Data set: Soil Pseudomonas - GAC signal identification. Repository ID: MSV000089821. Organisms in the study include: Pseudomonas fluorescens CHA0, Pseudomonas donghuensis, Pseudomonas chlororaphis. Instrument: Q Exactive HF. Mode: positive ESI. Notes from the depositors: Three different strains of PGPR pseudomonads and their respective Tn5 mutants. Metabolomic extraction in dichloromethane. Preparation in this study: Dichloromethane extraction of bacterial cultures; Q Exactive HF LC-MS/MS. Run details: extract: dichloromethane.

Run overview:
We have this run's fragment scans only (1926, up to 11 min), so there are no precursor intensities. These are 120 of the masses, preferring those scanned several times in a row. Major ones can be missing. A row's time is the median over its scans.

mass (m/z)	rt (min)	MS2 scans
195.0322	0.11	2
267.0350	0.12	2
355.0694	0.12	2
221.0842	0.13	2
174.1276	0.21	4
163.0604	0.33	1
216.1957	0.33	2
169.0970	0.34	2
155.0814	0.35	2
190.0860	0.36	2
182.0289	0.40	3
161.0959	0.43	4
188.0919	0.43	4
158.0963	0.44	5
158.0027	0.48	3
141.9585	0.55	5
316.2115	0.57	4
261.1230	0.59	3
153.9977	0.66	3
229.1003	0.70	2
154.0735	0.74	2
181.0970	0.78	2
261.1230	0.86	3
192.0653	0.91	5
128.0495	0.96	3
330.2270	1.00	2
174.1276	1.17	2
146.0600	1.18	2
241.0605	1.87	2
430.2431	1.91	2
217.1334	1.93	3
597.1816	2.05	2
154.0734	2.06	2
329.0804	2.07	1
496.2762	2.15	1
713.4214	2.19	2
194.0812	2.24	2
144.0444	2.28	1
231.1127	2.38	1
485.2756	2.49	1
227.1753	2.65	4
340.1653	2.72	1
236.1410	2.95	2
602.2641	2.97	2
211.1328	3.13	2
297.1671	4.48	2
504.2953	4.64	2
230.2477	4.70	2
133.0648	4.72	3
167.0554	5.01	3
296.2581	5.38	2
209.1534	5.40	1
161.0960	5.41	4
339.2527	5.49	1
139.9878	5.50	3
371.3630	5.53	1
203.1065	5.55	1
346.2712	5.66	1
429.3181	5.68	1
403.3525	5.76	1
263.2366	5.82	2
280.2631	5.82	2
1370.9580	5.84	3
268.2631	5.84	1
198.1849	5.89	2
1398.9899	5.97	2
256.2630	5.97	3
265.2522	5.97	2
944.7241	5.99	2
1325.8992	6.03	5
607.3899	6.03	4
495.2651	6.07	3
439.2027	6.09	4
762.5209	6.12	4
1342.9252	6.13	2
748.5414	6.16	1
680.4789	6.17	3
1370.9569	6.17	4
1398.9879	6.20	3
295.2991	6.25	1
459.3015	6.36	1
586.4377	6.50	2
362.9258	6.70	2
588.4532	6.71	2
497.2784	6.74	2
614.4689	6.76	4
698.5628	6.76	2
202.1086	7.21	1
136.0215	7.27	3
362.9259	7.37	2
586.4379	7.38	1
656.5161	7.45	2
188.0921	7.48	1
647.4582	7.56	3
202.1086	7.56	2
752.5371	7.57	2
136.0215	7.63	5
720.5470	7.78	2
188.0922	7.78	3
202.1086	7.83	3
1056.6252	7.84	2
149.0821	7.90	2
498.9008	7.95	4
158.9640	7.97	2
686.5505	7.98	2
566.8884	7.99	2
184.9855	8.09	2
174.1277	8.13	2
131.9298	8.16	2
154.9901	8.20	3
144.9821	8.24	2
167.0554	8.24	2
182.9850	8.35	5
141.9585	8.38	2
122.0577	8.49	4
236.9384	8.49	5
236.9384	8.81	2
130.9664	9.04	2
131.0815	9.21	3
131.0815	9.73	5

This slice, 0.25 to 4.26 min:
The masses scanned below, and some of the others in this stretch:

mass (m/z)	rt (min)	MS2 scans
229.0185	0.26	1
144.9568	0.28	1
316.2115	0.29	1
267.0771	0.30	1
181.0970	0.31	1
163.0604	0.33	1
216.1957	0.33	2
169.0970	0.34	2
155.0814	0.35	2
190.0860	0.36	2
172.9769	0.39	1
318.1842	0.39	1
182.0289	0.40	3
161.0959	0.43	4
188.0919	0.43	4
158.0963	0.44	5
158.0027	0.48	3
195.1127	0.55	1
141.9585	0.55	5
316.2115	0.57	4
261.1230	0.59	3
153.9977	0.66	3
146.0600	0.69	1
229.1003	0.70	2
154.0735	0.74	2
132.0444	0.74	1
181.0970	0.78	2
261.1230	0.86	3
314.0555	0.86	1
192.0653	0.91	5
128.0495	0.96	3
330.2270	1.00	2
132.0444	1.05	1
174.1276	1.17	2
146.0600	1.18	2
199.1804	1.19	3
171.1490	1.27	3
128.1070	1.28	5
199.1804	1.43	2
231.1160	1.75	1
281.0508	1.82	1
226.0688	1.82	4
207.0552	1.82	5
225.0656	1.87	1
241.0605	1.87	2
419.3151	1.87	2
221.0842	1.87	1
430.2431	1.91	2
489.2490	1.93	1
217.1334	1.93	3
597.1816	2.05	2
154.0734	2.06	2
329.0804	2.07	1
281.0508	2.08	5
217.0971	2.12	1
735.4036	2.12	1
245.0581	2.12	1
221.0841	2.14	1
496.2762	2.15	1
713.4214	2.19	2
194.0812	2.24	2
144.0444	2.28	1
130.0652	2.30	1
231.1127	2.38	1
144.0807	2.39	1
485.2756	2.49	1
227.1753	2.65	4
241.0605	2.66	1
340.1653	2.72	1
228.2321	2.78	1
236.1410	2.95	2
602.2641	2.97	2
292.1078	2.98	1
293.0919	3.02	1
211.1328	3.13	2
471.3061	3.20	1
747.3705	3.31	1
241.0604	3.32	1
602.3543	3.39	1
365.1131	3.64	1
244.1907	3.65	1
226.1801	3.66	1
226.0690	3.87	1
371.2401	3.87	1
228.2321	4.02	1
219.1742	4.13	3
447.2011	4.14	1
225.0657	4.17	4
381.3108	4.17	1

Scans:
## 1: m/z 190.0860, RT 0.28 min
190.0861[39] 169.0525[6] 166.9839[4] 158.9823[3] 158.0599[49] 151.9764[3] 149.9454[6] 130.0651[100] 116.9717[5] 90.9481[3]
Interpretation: Ion C11H12NO2+, likely [M+H]+ of C11H11NO2; structure open.
Fragment ions: 190.0861 C11H12NO2+ (precursor); 158.0599 C10H8NO+ (loss of CH4O); 130.0651 C9H8N+ (loss of C2H4O2)

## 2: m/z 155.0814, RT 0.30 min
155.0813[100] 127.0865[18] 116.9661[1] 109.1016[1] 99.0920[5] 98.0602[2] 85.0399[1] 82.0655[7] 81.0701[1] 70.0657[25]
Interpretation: Ion formula C7H11N2O2+; adduct and structure open.
Fragment ions: 155.0813 C7H11N2O2+ (precursor); 127.0865 C6H11N2O+ (loss of CO); 99.0920 C5H11N2+ (loss of C2O2); 98.0602 C5H8NO+ (loss of C2H3NO); 82.0655 C5H8N+ (loss of C2H3NO2); 70.0657 C4H8N+ (loss of C3H3NO2)

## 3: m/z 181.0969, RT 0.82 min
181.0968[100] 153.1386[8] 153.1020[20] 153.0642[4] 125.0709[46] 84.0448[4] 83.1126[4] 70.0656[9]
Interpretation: Ion formula C9H13N2O2+; adduct and structure open.
Candidates, with the chance of each: O=C1NC(CCO)C(=O)N2CCCC12 as [M+H-H2O]+: 0.13; CC=C1NC(=O)C2CCCN2C1=O as [M+H]+: 0.10; none of these: 0.77
Fragment ions: 181.0968 C9H13N2O2+ (precursor); 153.1020 C8H13N2O+ (loss of CO); 125.0709 C6H9N2O+ (loss of C3H4O); 84.0448 C4H6NO+ (loss of C5H7NO); 70.0656 C4H8N+

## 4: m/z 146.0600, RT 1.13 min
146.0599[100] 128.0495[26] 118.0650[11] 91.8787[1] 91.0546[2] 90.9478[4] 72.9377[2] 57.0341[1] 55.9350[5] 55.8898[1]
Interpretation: Ion formula C9H8NO+; adduct and structure open. May be an in-source fragment.
Fragment ions: 146.0599 C9H8NO+ (precursor); 128.0495 C9H6N+ (loss of H2O); 118.0650 C8H8N+ (loss of CO); 91.0546 C7H7+ (loss of C2HNO); 57.0341 C3H5O+ (loss of C6H3N)

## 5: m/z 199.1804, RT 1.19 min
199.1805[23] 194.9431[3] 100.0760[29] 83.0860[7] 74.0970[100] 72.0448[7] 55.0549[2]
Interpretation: Ion C11H23N2O+, likely [M+H]+ of C11H22N2O; structure open. Likely class: Organic carbonic acids and derivatives.
Candidates for C11H22N2O [M+H]+, with the chance of each: 3-cyclohexyl-1,1-diethylurea, CCN(CC)C(=O)NC1CCCCC1: 0.20; none of these: 0.80
Fragment ions: 199.1805 C11H23N2O+ (precursor); 100.0760 C5H10NO+ (loss of C6H13N); 83.0860 C6H11+; 74.0970 C4H12N+; 72.0448 C3H6NO+

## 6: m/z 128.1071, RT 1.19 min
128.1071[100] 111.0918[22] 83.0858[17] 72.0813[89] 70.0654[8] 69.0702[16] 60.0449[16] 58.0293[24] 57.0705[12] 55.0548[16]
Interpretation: Ion formula C7H14NO+; adduct and structure open.
Fragment ions: 128.1071 C7H14NO+ (precursor); 83.0858 C6H11+ (loss of CH3NO); 72.0813 C4H10N+ (loss of C3H4O); 70.0654 C4H8N+ (loss of C3H6O); 69.0702 C5H9+ (loss of C2H5NO); 60.0449 C2H6NO+ (loss of C5H8); 58.0293 C2H4NO+ (loss of C5H10); 57.0705 C4H9+ (loss of C3H5NO); 55.0548 C4H7+ (loss of C3H7NO)

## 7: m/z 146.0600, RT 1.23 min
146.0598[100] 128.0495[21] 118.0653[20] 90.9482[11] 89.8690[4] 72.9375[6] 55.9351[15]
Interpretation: Ion formula C9H8NO+; adduct and structure open.
Fragment ions: 146.0598 C9H8NO+ (precursor); 128.0495 C9H6N+ (loss of H2O); 118.0653 C8H8N+ (loss of CO)

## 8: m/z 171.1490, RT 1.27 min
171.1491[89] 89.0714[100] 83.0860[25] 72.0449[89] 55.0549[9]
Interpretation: Ion C9H19N2O+, likely [M+H]+ of C9H18N2O; structure open.
Candidates for C9H18N2O [M+H]+, with the chance of each: 3-Cyclohexyl-1,1-dimethylurea, CN(C)C(=O)NC1CCCCC1: 0.28; none of these: 0.72
Fragment ions: 171.1491 C9H19N2O+ (precursor); 89.0714 C3H9N2O+ (loss of C6H10); 83.0860 C6H11+ (loss of C3H8N2O); 72.0449 C3H6NO+ (loss of C6H13N); 55.0549 C4H7+

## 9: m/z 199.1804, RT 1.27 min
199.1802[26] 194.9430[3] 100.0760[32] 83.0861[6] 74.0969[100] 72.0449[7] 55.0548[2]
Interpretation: Ion C11H23N2O+, likely [M+H]+ of C11H22N2O; structure open. Likely class: Organic carbonic acids and derivatives.
Candidates for C11H22N2O [M+H]+, with the chance of each: 3-cyclohexyl-1,1-diethylurea, CCN(CC)C(=O)NC1CCCCC1: 0.20; none of these: 0.80
Fragment ions: 199.1802 C11H23N2O+ (precursor); 100.0760 C5H10NO+ (loss of C6H13N); 83.0861 C6H11+; 74.0969 C4H12N+; 72.0449 C3H6NO+

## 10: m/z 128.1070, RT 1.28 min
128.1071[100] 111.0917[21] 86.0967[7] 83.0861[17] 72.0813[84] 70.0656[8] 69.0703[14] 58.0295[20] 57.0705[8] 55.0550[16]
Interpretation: Ion formula C7H14NO+; adduct and structure open.
Fragment ions: 128.1071 C7H14NO+ (precursor); 86.0967 C5H12N+ (loss of C2H2O); 83.0861 C6H11+ (loss of CH3NO); 72.0813 C4H10N+ (loss of C3H4O); 70.0656 C4H8N+ (loss of C3H6O); 69.0703 C5H9+ (loss of C2H5NO); 58.0295 C2H4NO+ (loss of C5H10); 57.0705 C4H9+ (loss of C3H5NO); 55.0550 C4H7+ (loss of C3H7NO)

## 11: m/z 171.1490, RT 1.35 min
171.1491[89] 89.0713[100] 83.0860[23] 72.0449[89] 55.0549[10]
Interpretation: Ion C9H19N2O+, likely [M+H]+ of C9H18N2O; structure open.
Candidates for C9H18N2O [M+H]+, with the chance of each: 3-Cyclohexyl-1,1-dimethylurea, CN(C)C(=O)NC1CCCCC1: 0.28; none of these: 0.72
Fragment ions: 171.1491 C9H19N2O+ (precursor); 89.0713 C3H9N2O+ (loss of C6H10); 83.0860 C6H11+ (loss of C3H8N2O); 72.0449 C3H6NO+ (loss of C6H13N); 55.0549 C4H7+

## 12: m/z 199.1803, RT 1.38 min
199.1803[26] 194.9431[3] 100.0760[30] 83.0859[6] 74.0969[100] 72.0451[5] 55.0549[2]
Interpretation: Ion C11H23N2O+, likely [M+H]+ of C11H22N2O; structure open. Likely class: Organic carbonic acids and derivatives.
Candidates for C11H22N2O [M+H]+, with the chance of each: 3-cyclohexyl-1,1-diethylurea, CCN(CC)C(=O)NC1CCCCC1: 0.20; none of these: 0.80
Fragment ions: 199.1803 C11H23N2O+ (precursor); 100.0760 C5H10NO+ (loss of C6H13N); 83.0859 C6H11+; 74.0969 C4H12N+; 72.0451 C3H6NO+

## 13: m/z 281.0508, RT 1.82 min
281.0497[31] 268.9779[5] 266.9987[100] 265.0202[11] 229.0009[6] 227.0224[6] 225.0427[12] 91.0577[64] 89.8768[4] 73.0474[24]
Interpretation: Likely siloxane background ion.

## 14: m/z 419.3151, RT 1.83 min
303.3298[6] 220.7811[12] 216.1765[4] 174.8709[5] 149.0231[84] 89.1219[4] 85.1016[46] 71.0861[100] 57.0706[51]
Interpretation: Ion C26H43O4+, likely [M+H]+ of C26H42O4; structure open.
Fragment ions: 149.0231 C8H5O3+; 85.1016 C6H13+; 71.0861 C5H11+; 57.0706 C4H9+

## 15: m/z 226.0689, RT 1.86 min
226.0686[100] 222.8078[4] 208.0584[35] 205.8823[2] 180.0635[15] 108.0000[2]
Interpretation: Ion formula C13H9N2O2+; adduct and structure open. The selected precursor is its M+1 isotope peak.

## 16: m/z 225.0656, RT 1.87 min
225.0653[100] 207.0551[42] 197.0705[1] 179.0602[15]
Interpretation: [M+H]+ of C13H8N2O2, probably phenazine-1-carboxylic acid, O=C(O)c1cccc2nc3ccccc3nc12. Likely class: Diazanaphthalenes.
Candidates for C13H8N2O2 [M+H]+, with the chance of each: phenazine-1-carboxylic acid, O=C(O)c1cccc2nc3ccccc3nc12: 0.90; none of these: 0.10
Fragment ions: 225.0653 C13H9N2O2+ (precursor); 207.0551 C13H7N2O+ (loss of H2O); 179.0602 C12H7N2+ (loss of CH2O2)

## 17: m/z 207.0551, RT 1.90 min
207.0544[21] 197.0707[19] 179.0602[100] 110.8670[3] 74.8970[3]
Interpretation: Ion formula C13H7N2O+; adduct and structure open.
Fragment ions: 207.0544 C13H7N2O+ (precursor); 179.0602 C12H7N2+ (loss of CO)

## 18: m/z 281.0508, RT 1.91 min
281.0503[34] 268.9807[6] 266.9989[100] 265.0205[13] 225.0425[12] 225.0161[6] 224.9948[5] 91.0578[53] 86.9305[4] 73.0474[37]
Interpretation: Likely siloxane background ion.

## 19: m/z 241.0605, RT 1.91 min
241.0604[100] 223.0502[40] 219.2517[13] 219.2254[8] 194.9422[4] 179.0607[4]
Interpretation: Ion C13H9N2O3+, likely [M+H]+ of C13H8N2O3; structure open.
Candidates for C13H8N2O3 [M+H]+, with the chance of each: 2-Hydroxyphenanzine-1-Carboxylic acid, O=C(O)c1c(O)ccc2nc3ccccc3nc12: 0.26; 6-hydroxyphenazine-1-carboxylic acid, O=C(O)c1cccc2nc3c(O)cccc3nc12: 0.10; 9-hydroxyphenazine-1-carboxylic acid, O=C(O)c1cccc2nc3cccc(O)c3nc12: 0.04; none of these: 0.60
Fragment ions: 241.0604 C13H9N2O3+ (precursor); 223.0502 C13H7N2O2+ (loss of H2O); 179.0607 C12H7N2+ (loss of CH2O3)

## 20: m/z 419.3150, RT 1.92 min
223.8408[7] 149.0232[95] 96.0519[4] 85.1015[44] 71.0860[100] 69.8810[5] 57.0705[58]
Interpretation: Ion C26H43O4+, likely [M+H]+ of C26H42O4; structure open. Likely class: Benzene and substituted derivatives.
Fragment ions: 149.0232 C8H5O3+; 85.1015 C6H13+; 71.0860 C5H11+; 57.0705 C4H9+

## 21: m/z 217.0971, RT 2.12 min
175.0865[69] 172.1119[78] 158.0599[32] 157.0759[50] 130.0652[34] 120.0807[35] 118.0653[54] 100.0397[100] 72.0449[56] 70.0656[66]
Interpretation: Ion C12H13N2O2+, likely [M+H]+ of C12H12N2O2; structure open.
Candidates for C12H12N2O2 [M+H]+, with the chance of each: N-Acetyl-beta-oxotryptamine, CC(=O)NCC(=O)c1c[nH]c2ccccc12: 0.41; none of these: 0.59
Fragment ions: 175.0865 C10H11N2O+ (loss of C2H2O); 158.0599 C10H8NO+ (loss of C2H5NO); 157.0759 C10H9N2+ (loss of C2H4O2); 130.0652 C9H8N+ (loss of C3H5NO2); 120.0807 C8H10N+ (loss of C4H3NO2); 118.0653 C8H8N+ (loss of C4H5NO2); 100.0397 C4H6NO2+; 72.0449 C3H6NO+; 70.0656 C4H8N+

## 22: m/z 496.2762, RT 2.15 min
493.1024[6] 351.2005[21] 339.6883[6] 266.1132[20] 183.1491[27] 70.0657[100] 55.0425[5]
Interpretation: Ion C23H38N5O7+, likely [M+H]+ of C23H37N5O7; structure open. Likely class: Polypeptides.
Candidates for C23H37N5O7 [M+H]+, with the chance of each: CCC(C)C(NC(=O)C1CCCN1C(=O)CNC(=O)C1CCC(=O)N1)C(=O)NC(C(=O)O)C(C)C (in silico): 0.08; CC(C)CC(NC(=O)C1CCCN1C(=O)CNC(=O)C1CCC(=O)N1)C(=O)NC(C(=O)O)C(C)C (in silico): 0.06; none of these: 0.86
Fragment ions: 266.1132 C12H16N3O4+; 183.1491 C10H19N2O+; 70.0657 C4H8N+

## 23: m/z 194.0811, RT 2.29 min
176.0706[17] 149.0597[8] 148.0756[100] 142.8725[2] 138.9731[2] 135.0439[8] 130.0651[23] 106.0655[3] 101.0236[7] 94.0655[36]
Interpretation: Tentatively 4-Anilino-4-oxobutanoic acid, O=C(O)CCC(=O)Nc1ccccc1 (C10H11NO3, [M+H]+).
Candidates for C10H11NO3 [M+H]+, with the chance of each: 4-Anilino-4-oxobutanoic acid, O=C(O)CCC(=O)Nc1ccccc1: 0.56; none of these: 0.44
Fragment ions: 176.0706 C10H10NO2+ (loss of H2O); 149.0597 C9H9O2+ (loss of CH3NO); 148.0756 C9H10NO+ (loss of CH2O2); 135.0439 C8H7O2+ (loss of C2H5NO); 130.0651 C9H8N+ (loss of CH2O2 + H2O); 101.0236 C4H5O3+ (loss of C6H7N); 94.0655 C6H8N+

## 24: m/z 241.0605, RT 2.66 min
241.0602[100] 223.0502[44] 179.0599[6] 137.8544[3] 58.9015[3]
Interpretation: Ion C13H9N2O3+, likely [M+H]+ of C13H8N2O3; structure open.
Candidates for C13H8N2O3 [M+H]+, with the chance of each: 2-Hydroxyphenanzine-1-Carboxylic acid, O=C(O)c1c(O)ccc2nc3ccccc3nc12: 0.28; 6-hydroxyphenazine-1-carboxylic acid, O=C(O)c1cccc2nc3c(O)cccc3nc12: 0.09; 11-oxopyrrolo[2,1-c][1,4]benzodiazepine-7-carboxylic acid, O=C(O)c1ccn2c(=O)c3ccccc3ncc12: 0.07; none of these: 0.56
Fragment ions: 241.0602 C13H9N2O3+ (precursor); 223.0502 C13H7N2O2+ (loss of H2O); 179.0599 C12H7N2+ (loss of CH2O3)

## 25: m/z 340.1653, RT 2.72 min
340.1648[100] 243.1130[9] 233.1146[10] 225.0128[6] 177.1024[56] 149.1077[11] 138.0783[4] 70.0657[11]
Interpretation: Ion formula C19H22N3O3+; adduct and structure open. Likely class: Carboxylic acids and derivatives.
Fragment ions: 340.1648 C19H22N3O3+ (precursor); 243.1130 C14H15N2O2+ (loss of C5H7NO); 177.1024 C10H13N2O+; 149.1077 C9H13N2+; 70.0657 C4H8N+

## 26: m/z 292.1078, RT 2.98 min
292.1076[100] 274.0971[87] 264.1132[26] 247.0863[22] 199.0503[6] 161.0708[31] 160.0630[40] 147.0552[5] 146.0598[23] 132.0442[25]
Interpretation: Ion C17H14N3O2+, likely [M+H]+ of C17H13N3O2; structure open. Likely class: Diazanaphthalenes.
Candidates for C17H13N3O2 [M+H]+, with the chance of each: O=C1Nc2ccccc2C1Cc1nc2ccccc2c(=O)[nH]1 (in silico): 0.16; O=c1c2ccccc2nc2n1C1Nc3ccccc3C1(O)C2: 0.05; none of these: 0.79
Fragment ions: 292.1076 C17H14N3O2+ (precursor); 274.0971 C17H12N3O+ (loss of H2O); 264.1132 C16H14N3O+ (loss of CO); 247.0863 C16H11N2O+ (loss of CH3NO); 199.0503 C11H7N2O2+ (loss of C6H7N); 161.0708 C9H9N2O+; 160.0630 C9H8N2O+•; 147.0552 C8H7N2O+; 146.0598 C9H8NO+; 132.0442 C8H6NO+

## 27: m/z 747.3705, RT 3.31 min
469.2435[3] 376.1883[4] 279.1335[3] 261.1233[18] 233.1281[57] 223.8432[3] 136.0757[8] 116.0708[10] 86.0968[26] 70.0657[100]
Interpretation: Ion C39H51N6O9+, likely [M+H]+ of C39H50N6O9; structure open. Likely class: Polypeptides.
Candidates for C39H50N6O9 [M+H]+, with the chance of each: CC(C)CC(NC(=O)C(Cc1ccccc1)NC(=O)C1CCC(=O)N1)C(=O)N1CCCC1C(=O)NC(Cc1ccc(O)cc1)C(=O)N1CCCC1C(=O)O (in silico): 0.10; none of these: 0.90
Fragment ions: 261.1233 C14H17N2O3+; 233.1281 C13H17N2O2+; 136.0757 C8H10NO+; 116.0708 C5H10NO2+; 86.0968 C5H12N+; 70.0657 C4H8N+

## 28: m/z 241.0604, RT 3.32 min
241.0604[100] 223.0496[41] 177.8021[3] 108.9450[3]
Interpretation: Tentative composition C13H9N2O3+.
Candidates for C13H8N2O3 [M+H]+, with the chance of each: 6-hydroxyphenazine-1-carboxylic acid, O=C(O)c1cccc2nc3c(O)cccc3nc12: 0.27; 9-hydroxyphenazine-1-carboxylic acid, O=C(O)c1cccc2nc3cccc(O)c3nc12: 0.05; none of these: 0.68
Fragment ions: 241.0604 C13H9N2O3+ (precursor); 223.0496 C13H7N2O2+ (loss of H2O)

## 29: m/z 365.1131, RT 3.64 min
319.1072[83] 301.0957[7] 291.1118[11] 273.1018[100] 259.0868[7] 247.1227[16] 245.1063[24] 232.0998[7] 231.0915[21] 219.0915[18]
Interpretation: Ion C20H17N2O5+, likely [M+H]+ of C20H16N2O5; structure open.
Fragment ions: 319.1072 C19H15N2O3+ (loss of CH2O2); 273.1018 C18H13N2O+ (loss of C2H4O4); 259.0868 C17H11N2O+; 247.1227 C17H15N2+; 231.0915 C16H11N2+; 219.0915 C15H11N2+

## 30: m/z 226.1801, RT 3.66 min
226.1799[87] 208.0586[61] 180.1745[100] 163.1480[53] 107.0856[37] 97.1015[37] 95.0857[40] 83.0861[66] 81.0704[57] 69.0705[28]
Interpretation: Ion formula C13H24NO2+; adduct and structure open.
Candidates, with the chance of each: 13-amino-13-oxotridecanoic acid, NC(=O)CCCCCCCCCCCC(=O)O as [M+H-H2O]+ (in silico): 0.09; azacyclotetradecane-2,14-dione, O=C1CCCCCCCCCCCC(=O)N1 as [M+H]+: 0.03; 12-(methylamino)-12-oxododecanoic acid, CNC(=O)CCCCCCCCCCC(=O)O as [M+H-H2O]+: 0.03; none of these: 0.85
Fragment ions: 226.1799 C13H24NO2+ (precursor); 180.1745 C12H22N+ (loss of CH2O2); 163.1480 C12H19+ (loss of CH5NO2); 107.0856 C8H11+; 97.1015 C7H13+; 95.0857 C7H11+; 83.0861 C6H11+; 81.0704 C6H9+; 69.0705 C5H9+

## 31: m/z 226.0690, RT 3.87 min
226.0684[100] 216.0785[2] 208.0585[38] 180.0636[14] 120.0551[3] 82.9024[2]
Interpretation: Ion formula C13H9N2O2+; adduct and structure open. The selected precursor is its M+1 isotope peak.

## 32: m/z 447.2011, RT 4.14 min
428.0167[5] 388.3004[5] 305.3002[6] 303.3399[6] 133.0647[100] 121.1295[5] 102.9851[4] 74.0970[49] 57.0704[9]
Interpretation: Tentative composition C24H31O8+.
Fragment ions: 133.0647 C9H9O+; 57.0704 C4H9+

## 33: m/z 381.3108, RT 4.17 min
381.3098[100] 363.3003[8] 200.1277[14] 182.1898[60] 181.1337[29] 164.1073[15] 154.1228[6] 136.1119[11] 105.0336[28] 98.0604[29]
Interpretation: Tentative composition C22H41N2O3+.
Fragment ions: 381.3098 C22H41N2O3+ (precursor); 363.3003 C22H39N2O2+ (loss of H2O); 200.1277 C10H18NO3+; 182.1898 C12H24N+; 181.1337 C10H17N2O+; 164.1073 C10H14NO+; 154.1228 C9H16NO+; 136.1119 C9H14N+; 105.0336 C7H5O+; 98.0604 C5H8NO+

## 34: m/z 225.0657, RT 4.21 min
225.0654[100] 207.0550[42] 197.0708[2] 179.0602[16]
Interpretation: [M+H]+ of C13H8N2O2, probably phenazine-1-carboxylic acid, O=C(O)c1cccc2nc3ccccc3nc12. Likely class: Diazanaphthalenes.
Candidates for C13H8N2O2 [M+H]+, with the chance of each: phenazine-1-carboxylic acid, O=C(O)c1cccc2nc3ccccc3nc12: 0.90; none of these: 0.10
Fragment ions: 225.0654 C13H9N2O2+ (precursor); 207.0550 C13H7N2O+ (loss of H2O); 197.0708 C12H9N2O+ (loss of CO); 179.0602 C12H7N2+ (loss of CH2O2)

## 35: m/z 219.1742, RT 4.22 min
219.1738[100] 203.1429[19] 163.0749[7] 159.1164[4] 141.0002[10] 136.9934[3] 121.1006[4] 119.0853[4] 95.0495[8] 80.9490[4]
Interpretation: Ion C15H23O+, likely [M+H]+ of C15H22O; structure open.
Candidates for C15H22O [M+H]+, with the chance of each: Turmerone, CC(C)=CC(=O)CC(C)C1=CCC(C)=CC1: 0.28; Tumerone, CC(C)=CC(=O)CC(C)C1=CC=C(C)CC1: 0.04; 1-(4-methylcyclohepta-1,3,6-trien-1-yl)heptan-3-one, CCCCC(=O)CCC1=CC=C(C)CC=C1: 0.04; none of these: 0.64
Fragment ions: 219.1738 C15H23O+ (precursor); 203.1429 C14H19O+ (loss of CH4); 159.1164 C12H15+ (loss of C3H8O); 121.1006 C9H13+ (loss of C6H10O); 119.0853 C9H11+; 95.0495 C6H7O+

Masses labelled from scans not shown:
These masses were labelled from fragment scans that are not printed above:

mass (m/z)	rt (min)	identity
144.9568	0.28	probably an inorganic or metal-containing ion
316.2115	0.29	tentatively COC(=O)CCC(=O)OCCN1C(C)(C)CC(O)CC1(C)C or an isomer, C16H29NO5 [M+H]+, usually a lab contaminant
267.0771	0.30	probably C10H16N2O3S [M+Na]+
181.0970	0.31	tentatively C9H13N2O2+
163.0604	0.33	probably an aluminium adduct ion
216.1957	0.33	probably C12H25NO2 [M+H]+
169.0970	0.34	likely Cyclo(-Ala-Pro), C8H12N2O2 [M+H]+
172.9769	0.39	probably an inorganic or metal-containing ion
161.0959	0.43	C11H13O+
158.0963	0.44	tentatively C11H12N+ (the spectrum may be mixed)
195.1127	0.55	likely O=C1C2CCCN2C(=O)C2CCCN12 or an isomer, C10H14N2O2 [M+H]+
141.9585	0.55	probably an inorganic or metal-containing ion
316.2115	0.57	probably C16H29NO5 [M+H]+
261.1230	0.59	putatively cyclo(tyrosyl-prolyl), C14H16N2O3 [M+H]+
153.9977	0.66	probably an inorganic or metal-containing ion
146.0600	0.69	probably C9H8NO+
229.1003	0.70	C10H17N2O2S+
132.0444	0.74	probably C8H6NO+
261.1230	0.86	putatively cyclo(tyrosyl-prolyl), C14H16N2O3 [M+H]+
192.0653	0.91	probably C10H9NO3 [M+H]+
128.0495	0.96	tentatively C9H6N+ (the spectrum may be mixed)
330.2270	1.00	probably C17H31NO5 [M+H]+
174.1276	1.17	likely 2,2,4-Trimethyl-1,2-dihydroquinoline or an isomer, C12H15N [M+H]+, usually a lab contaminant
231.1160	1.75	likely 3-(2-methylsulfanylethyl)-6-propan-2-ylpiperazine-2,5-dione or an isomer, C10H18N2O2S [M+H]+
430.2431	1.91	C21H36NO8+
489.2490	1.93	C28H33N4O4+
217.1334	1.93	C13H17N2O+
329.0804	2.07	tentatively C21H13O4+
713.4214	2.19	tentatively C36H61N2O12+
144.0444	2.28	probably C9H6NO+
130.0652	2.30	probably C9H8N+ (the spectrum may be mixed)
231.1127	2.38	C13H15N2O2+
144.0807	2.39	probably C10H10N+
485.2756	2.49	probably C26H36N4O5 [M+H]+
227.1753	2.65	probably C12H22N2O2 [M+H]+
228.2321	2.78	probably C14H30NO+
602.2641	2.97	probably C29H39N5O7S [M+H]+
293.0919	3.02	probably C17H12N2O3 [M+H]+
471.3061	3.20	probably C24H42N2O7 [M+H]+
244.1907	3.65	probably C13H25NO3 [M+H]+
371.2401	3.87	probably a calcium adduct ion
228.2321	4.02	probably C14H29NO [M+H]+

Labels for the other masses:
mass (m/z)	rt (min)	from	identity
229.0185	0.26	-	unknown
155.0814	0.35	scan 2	C7H11N2O2+
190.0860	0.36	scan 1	probably C11H11NO2 [M+H]+
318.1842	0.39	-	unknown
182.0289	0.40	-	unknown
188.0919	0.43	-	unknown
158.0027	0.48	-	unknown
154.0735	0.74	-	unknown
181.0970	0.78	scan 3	C9H13N2O2+
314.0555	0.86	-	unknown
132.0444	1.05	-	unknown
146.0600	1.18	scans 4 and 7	C9H8NO+
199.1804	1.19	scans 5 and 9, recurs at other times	probably C11H22N2O [M+H]+ (perhaps background, or a peak's tail)
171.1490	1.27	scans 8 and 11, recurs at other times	probably C9H18N2O [M+H]+ (perhaps background, or a peak's tail)
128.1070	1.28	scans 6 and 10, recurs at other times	C7H14NO+ (perhaps background, or a peak's tail)
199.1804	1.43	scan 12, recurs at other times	probably C11H22N2O [M+H]+ (perhaps background, or a peak's tail)
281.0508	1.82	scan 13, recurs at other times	probably a siloxane background ion (perhaps background, or a peak's tail)
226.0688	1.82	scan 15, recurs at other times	perhaps an isotope peak of C13H9N2O2+ (perhaps background, or a peak's tail)
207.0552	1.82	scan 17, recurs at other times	C13H7N2O+ (perhaps background, or a peak's tail)
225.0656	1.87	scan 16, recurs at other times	likely phenazine-1-carboxylic acid, C13H8N2O2 [M+H]+ (perhaps background, or a peak's tail)
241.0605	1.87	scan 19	probably C13H8N2O3 [M+H]+
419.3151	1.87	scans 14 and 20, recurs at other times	probably C26H42O4 [M+H]+ (perhaps background, or a peak's tail)
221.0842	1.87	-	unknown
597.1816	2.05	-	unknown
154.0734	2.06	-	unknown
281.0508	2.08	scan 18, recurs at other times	probably a siloxane background ion (perhaps background, or a peak's tail)
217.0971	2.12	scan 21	probably C12H12N2O2 [M+H]+
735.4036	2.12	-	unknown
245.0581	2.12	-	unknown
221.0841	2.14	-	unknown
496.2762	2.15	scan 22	probably C23H37N5O7 [M+H]+
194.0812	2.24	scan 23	tentatively 4-Anilino-4-oxobutanoic acid, C10H11NO3 [M+H]+
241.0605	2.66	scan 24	probably C13H8N2O3 [M+H]+
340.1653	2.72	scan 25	C19H22N3O3+
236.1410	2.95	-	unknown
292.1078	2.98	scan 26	probably C17H13N3O2 [M+H]+
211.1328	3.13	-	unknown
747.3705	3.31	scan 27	probably C39H50N6O9 [M+H]+
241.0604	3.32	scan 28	tentatively C13H9N2O3+
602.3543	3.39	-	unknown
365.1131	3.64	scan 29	probably C20H16N2O5 [M+H]+
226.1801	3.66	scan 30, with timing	probably [M+H-H2O]+ of the molecule that gives 244.1907 (C13H25NO3)
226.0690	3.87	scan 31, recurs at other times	perhaps an isotope peak of C13H9N2O2+ (perhaps background, or a peak's tail)
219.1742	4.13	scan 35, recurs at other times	probably C15H22O [M+H]+ (perhaps background, or a peak's tail)
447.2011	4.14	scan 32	tentatively C24H31O8+
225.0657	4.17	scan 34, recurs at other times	likely phenazine-1-carboxylic acid, C13H8N2O2 [M+H]+ (perhaps background, or a peak's tail)
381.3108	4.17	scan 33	tentatively C22H41N2O3+

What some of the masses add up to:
- At 3.65 min, 2 masses probably come from one molecule, C13H25NO3: 244.1907 [M+H]+ and 226.1801 [M+H-H2O]+.